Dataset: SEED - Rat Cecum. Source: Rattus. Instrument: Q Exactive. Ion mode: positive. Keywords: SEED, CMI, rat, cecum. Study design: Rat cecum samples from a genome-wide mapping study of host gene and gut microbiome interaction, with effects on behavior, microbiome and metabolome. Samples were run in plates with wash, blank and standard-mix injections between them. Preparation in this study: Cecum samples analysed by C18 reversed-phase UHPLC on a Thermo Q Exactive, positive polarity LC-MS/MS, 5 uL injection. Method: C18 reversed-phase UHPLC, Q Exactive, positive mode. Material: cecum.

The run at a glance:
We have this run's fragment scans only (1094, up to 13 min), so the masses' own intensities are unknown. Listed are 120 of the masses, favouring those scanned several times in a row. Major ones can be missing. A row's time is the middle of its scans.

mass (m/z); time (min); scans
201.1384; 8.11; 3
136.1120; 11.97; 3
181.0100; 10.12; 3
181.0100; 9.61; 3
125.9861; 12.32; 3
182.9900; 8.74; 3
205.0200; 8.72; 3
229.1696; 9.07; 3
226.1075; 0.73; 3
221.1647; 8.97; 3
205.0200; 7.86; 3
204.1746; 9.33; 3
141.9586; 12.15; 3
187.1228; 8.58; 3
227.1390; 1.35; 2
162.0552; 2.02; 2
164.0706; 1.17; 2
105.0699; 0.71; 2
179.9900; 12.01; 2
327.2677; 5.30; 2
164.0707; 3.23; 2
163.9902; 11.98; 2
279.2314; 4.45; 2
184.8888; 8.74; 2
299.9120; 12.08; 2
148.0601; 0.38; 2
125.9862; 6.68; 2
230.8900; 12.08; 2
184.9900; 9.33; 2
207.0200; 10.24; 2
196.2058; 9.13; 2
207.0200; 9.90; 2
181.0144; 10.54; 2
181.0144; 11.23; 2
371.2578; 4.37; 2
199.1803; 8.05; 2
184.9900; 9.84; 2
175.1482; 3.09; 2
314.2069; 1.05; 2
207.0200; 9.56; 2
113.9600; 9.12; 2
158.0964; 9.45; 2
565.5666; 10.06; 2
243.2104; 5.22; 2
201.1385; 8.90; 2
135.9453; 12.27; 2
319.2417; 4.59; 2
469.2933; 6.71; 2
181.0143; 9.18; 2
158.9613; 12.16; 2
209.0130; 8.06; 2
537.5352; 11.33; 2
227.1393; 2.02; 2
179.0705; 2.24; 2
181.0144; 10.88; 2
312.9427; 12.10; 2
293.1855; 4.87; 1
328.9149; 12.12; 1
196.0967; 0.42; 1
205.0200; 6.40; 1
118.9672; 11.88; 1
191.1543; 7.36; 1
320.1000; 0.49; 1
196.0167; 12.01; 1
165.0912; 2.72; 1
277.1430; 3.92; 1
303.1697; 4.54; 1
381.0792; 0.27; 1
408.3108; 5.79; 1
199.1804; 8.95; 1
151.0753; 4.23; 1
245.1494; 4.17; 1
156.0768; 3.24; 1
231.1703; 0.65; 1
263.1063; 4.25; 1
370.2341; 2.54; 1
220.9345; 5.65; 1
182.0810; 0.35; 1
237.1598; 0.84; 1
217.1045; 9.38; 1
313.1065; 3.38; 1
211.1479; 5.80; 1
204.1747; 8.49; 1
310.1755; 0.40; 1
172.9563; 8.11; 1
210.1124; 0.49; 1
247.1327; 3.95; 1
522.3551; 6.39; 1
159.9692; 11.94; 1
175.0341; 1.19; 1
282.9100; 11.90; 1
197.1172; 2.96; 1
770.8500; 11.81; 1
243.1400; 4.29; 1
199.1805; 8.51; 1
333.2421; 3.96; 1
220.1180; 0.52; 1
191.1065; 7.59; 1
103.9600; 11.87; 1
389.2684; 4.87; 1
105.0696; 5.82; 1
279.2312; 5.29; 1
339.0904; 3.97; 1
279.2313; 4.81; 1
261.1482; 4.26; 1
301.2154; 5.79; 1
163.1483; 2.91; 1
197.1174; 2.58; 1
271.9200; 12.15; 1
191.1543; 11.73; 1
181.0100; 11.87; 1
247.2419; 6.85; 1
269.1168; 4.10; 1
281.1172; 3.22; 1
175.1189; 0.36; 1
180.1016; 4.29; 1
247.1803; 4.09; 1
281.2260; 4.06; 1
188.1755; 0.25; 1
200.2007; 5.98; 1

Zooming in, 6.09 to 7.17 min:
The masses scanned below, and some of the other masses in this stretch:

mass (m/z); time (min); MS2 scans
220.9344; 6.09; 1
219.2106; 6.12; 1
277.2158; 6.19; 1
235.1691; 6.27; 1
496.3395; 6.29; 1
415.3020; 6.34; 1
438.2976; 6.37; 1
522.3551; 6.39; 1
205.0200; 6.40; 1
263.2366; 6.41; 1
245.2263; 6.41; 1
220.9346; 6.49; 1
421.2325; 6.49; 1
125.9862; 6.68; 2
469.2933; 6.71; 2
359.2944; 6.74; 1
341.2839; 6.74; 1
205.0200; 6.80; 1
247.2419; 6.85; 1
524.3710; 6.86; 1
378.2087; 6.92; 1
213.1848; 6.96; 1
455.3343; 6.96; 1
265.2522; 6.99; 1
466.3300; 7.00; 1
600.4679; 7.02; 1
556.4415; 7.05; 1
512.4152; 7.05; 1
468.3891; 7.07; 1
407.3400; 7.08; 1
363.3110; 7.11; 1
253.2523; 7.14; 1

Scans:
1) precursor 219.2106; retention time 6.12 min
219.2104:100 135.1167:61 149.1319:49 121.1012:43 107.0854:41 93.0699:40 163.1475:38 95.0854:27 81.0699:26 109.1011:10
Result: Composition C16H27+; not identified further.
Peak assignments:
81.0699 C6H9+
93.0699 C7H9+
95.0854 C7H11+
107.0854 C8H11+
109.1011 C8H13+
121.1012 C9H13+
135.1167 C10H15+
149.1319 C11H17+
163.1475 C12H19+
219.2104 C16H27+ precursor

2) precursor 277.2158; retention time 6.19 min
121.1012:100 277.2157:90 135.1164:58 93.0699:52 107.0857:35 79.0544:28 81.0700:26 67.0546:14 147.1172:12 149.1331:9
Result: Composition C18H29O2+; not identified further. Class: Fatty Acyls.
Peak assignments:
67.0546 C5H7+
79.0544 C6H7+
81.0700 C6H9+
93.0699 C7H9+
107.0857 C8H11+
121.1012 C9H13+
135.1164 C10H15+
147.1172 C11H15+
149.1331 C11H17+
277.2157 C18H29O2+ precursor

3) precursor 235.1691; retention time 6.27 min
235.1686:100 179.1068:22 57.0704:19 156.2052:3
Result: Likely formula C15H22O2 ([M+H]+, ion C15H23O2+).
Peak assignments:
57.0704 C4H9+
179.1068 C11H15O2+
235.1686 C15H23O2+ precursor
Possible structures for C15H22O2 [M+H]+ (probability):
0.44 3,5-Ditert-butyl-4-hydroxybenzaldehyde, CC(C)(C)c1cc(C=O)cc(C(C)(C)C)c1O
0.12 3,5-Di-tert-butylsalicylaldehyde, CC(C)(C)c1cc(C=O)c(O)c(C(C)(C)C)c1
0.06 6-tert-butyl-2,2-dimethyl-3,4-dihydrochromen-7-ol, CC1(C)CCc2cc(C(C)(C)C)c(O)cc2O1
0.38 something else

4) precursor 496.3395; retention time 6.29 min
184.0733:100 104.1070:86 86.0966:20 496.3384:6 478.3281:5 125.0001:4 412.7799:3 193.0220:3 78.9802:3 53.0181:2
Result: Fragments are those of a lysophosphatidylcholine. Mass fits LPC 16:0, C24H50NO7P, as [M+H]+. Branching and the place of the chain on the backbone are not determined.
Peak assignments:
86.0966 C5H12N+
104.1070 C5H14NO+
125.0001 C2H6O4P+
184.0733 C5H15NO4P+
478.3281 C24H49NO6P+
496.3384 C24H51NO7P+ precursor

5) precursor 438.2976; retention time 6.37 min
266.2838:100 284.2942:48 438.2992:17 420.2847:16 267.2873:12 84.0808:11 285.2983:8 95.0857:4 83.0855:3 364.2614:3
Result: [M+H]+ of LPE O-16:1, C21H44NO6P; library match, given at the level the spectrum supports. Class: ether lysophosphatidylethanolamine.
Peak assignments:
83.0855 C6H11+
84.0808 C5H10N+
95.0857 C7H11+
266.2838 C18H36N+
284.2942 C18H38NO+
364.2614 C18H39NO4P+
438.2992 C21H45NO6P+ precursor

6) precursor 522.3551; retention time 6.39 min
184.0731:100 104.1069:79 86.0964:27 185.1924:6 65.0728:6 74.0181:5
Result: Level 3: LPC 18:1 | C26H52NO7P | [M+H]+.
Peak assignments:
86.0964 C5H12N+
104.1069 C5H14NO+
184.0731 C5H15NO4P+

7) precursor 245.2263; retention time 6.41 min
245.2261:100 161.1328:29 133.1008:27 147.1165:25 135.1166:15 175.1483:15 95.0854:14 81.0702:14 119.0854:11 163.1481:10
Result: Composition C18H29+; not identified further.
Peak assignments:
81.0702 C6H9+
95.0854 C7H11+
119.0854 C9H11+
133.1008 C10H13+
135.1166 C10H15+
147.1165 C11H15+
161.1328 C12H17+
163.1481 C12H19+
175.1483 C13H19+
245.2261 C18H29+ precursor

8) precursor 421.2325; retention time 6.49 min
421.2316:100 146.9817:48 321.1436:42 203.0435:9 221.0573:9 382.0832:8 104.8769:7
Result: Likely formula C18H39O7P ([M+Na]+, ion C18H39NaO7P+). Class: Organic phosphoric acids and derivatives.
Peak assignments:
146.9817 C2H5NaO4P+
203.0435 C6H13NaO4P+
321.1436 C12H27NaO6P+
421.2316 C18H39NaO7P+ precursor
Possible structures for C18H39O7P [M+Na]+ (probability):
0.17 Tri(butoxyethyl)phosphate, CCCCOCCOP(=O)(OCCOCCCC)OCCOCCCC
0.83 something else

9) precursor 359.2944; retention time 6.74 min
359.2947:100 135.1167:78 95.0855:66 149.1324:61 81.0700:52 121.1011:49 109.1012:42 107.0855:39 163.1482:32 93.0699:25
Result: Lithocholic acid, C24H40O3, [M+H-H2O]+, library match (level 2). SMILES CC(CCC(=O)O)C1CCC2C3CCC4CC(O)CCC4(C)C3CCC12C.
Peak assignments:
81.0700 C6H9+
93.0699 C7H9+
95.0855 C7H11+
107.0855 C8H11+
109.1012 C8H13+
121.1011 C9H13+
135.1167 C10H15+
149.1324 C11H17+
163.1482 C12H19+
359.2947 C24H39O2+ precursor

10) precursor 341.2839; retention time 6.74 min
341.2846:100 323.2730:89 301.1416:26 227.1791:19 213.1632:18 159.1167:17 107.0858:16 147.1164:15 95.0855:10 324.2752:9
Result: Composition C24H37O+; not identified further. Class: Steroids and steroid derivatives.
Peak assignments:
95.0855 C7H11+
107.0858 C8H11+
147.1164 C11H15+
159.1167 C12H15+
213.1632 C16H21+
227.1791 C17H23+
323.2730 C24H35+
341.2846 C24H37O+ precursor

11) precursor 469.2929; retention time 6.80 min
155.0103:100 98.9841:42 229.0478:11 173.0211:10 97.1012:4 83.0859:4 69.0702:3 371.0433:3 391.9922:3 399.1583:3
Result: [M+H]+ of LPG O-16:1, C22H45O8P.
Peak assignments:
97.1012 C7H13+
98.9841 H4O4P+
155.0103 C3H8O5P+
173.0211 C3H10O6P+
229.0478 C6H14O7P+

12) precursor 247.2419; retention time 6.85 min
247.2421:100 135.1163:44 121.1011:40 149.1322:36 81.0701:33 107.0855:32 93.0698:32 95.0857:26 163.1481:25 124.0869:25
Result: Composition C18H31+; not identified further.
Peak assignments:
81.0701 C6H9+
93.0698 C7H9+
95.0857 C7H11+
107.0855 C8H11+
121.1011 C9H13+
135.1163 C10H15+
149.1322 C11H17+
163.1481 C12H19+
247.2421 C18H31+ precursor

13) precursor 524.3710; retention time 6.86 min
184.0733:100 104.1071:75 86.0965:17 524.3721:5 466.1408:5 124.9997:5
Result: Level 3: LPC 18:0 | C26H54NO7P | [M+H]+.
Peak assignments:
86.0965 C5H12N+
104.1071 C5H14NO+
124.9997 C2H6O4P+
184.0733 C5H15NO4P+
524.3721 C26H55NO7P+ precursor

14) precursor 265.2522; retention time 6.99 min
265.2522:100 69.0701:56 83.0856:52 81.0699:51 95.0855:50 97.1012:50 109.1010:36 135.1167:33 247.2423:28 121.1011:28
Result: [M+H-H2O]+ of FA 18:1, C18H34O2; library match, given at the level the spectrum supports. (fatty acid).
Peak assignments:
69.0701 C5H9+
81.0699 C6H9+
83.0856 C6H11+
95.0855 C7H11+
97.1012 C7H13+
109.1010 C8H13+
121.1011 C9H13+
135.1167 C10H15+
247.2423 C18H31+
265.2522 C18H33O+ precursor

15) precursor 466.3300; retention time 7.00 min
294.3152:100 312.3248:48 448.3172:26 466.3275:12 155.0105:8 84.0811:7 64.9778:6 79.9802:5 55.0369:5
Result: Likely formula C23H48NO6P ([M+H]+, ion C23H49NO6P+). Class: Glycerophospholipids.
Peak assignments:
84.0811 C5H10N+
155.0105 C3H8O5P+
294.3152 C20H40N+
448.3172 C23H47NO5P+
466.3275 C23H49NO6P+ precursor

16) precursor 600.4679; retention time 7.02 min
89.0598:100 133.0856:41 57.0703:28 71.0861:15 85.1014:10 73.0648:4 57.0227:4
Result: [M+NH4]+, C30H62O10, CCCCCCCCCCCCOCCOCCOCCOCCOCCOCCOCCOCCOCCO, Polidocanol [level 2] Chain isomers are possible.
Peak assignments:
57.0703 C4H9+
71.0861 C5H11+
73.0648 C4H9O+
85.1014 C6H13+
89.0598 C4H9O2+
133.0856 C6H13O3+

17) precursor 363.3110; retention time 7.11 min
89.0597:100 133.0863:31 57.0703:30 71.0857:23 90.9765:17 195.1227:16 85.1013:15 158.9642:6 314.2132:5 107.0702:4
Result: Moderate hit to 3,6,9,12-Tetraoxatetracosan-1-ol, CCCCCCCCCCCCOCCOCCOCCOCCO; C20H42O5 as [M+H]+. The formula is firmer than the structure. Chain isomers are possible.
Peak assignments:
57.0703 C4H9+
71.0857 C5H11+
85.1013 C6H13+
107.0702 C4H11O3+
195.1227 C8H19O5+

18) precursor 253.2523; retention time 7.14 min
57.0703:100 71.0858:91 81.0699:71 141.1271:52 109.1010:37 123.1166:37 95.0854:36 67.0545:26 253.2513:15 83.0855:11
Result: Composition C17H33O+; not identified further. Class: Fatty Acyls.
Peak assignments:
57.0703 C4H9+
67.0545 C5H7+
71.0858 C5H11+
81.0699 C6H9+
83.0855 C6H11+
95.0854 C7H11+
109.1010 C8H13+
123.1166 C9H15+
141.1271 C9H17O+
253.2513 C17H33O+ precursor

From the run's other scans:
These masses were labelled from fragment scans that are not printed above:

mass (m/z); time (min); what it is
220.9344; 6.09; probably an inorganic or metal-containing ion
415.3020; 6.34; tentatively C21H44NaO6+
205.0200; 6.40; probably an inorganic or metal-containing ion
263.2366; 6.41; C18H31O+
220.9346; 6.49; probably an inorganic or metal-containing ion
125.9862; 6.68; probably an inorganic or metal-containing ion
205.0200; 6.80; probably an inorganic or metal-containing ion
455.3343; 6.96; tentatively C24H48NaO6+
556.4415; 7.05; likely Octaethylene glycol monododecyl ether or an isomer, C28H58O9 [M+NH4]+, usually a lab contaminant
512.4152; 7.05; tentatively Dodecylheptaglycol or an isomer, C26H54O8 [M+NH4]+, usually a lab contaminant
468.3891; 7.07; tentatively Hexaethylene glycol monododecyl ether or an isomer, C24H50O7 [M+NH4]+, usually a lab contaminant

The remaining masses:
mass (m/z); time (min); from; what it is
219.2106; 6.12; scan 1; C16H27+
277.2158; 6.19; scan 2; C18H29O2+
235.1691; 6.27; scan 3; probably C15H22O2 [M+H]+
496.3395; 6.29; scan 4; LPC 16:0, C24H50NO7P [M+H]+
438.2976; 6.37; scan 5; putatively LPE O-16:1, C21H44NO6P [M+H]+
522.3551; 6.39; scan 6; LPC 18:1, C26H52NO7P [M+H]+
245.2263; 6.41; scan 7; C18H29+
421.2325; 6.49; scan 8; probably C18H39O7P [M+Na]+
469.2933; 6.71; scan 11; LPG O-16:1, C22H45O8P [M+H]+
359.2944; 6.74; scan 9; putatively Lithocholic acid, C24H40O3 [M+H-H2O]+
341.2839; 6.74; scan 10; C24H37O+
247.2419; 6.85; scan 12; C18H31+
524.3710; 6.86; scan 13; LPC 18:0, C26H54NO7P [M+H]+
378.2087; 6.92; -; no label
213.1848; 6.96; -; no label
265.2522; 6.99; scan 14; putatively FA 18:1, C18H34O2 [M+H-H2O]+
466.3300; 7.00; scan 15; probably C23H48NO6P [M+H]+
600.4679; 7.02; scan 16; putatively Polidocanol or an isomer, C30H62O10 [M+NH4]+, usually a lab contaminant
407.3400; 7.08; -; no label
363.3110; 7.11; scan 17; tentatively 3,6,9,12-Tetraoxatetracosan-1-ol or an isomer, C20H42O5 [M+H]+, usually a lab contaminant
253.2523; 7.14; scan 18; C17H33O+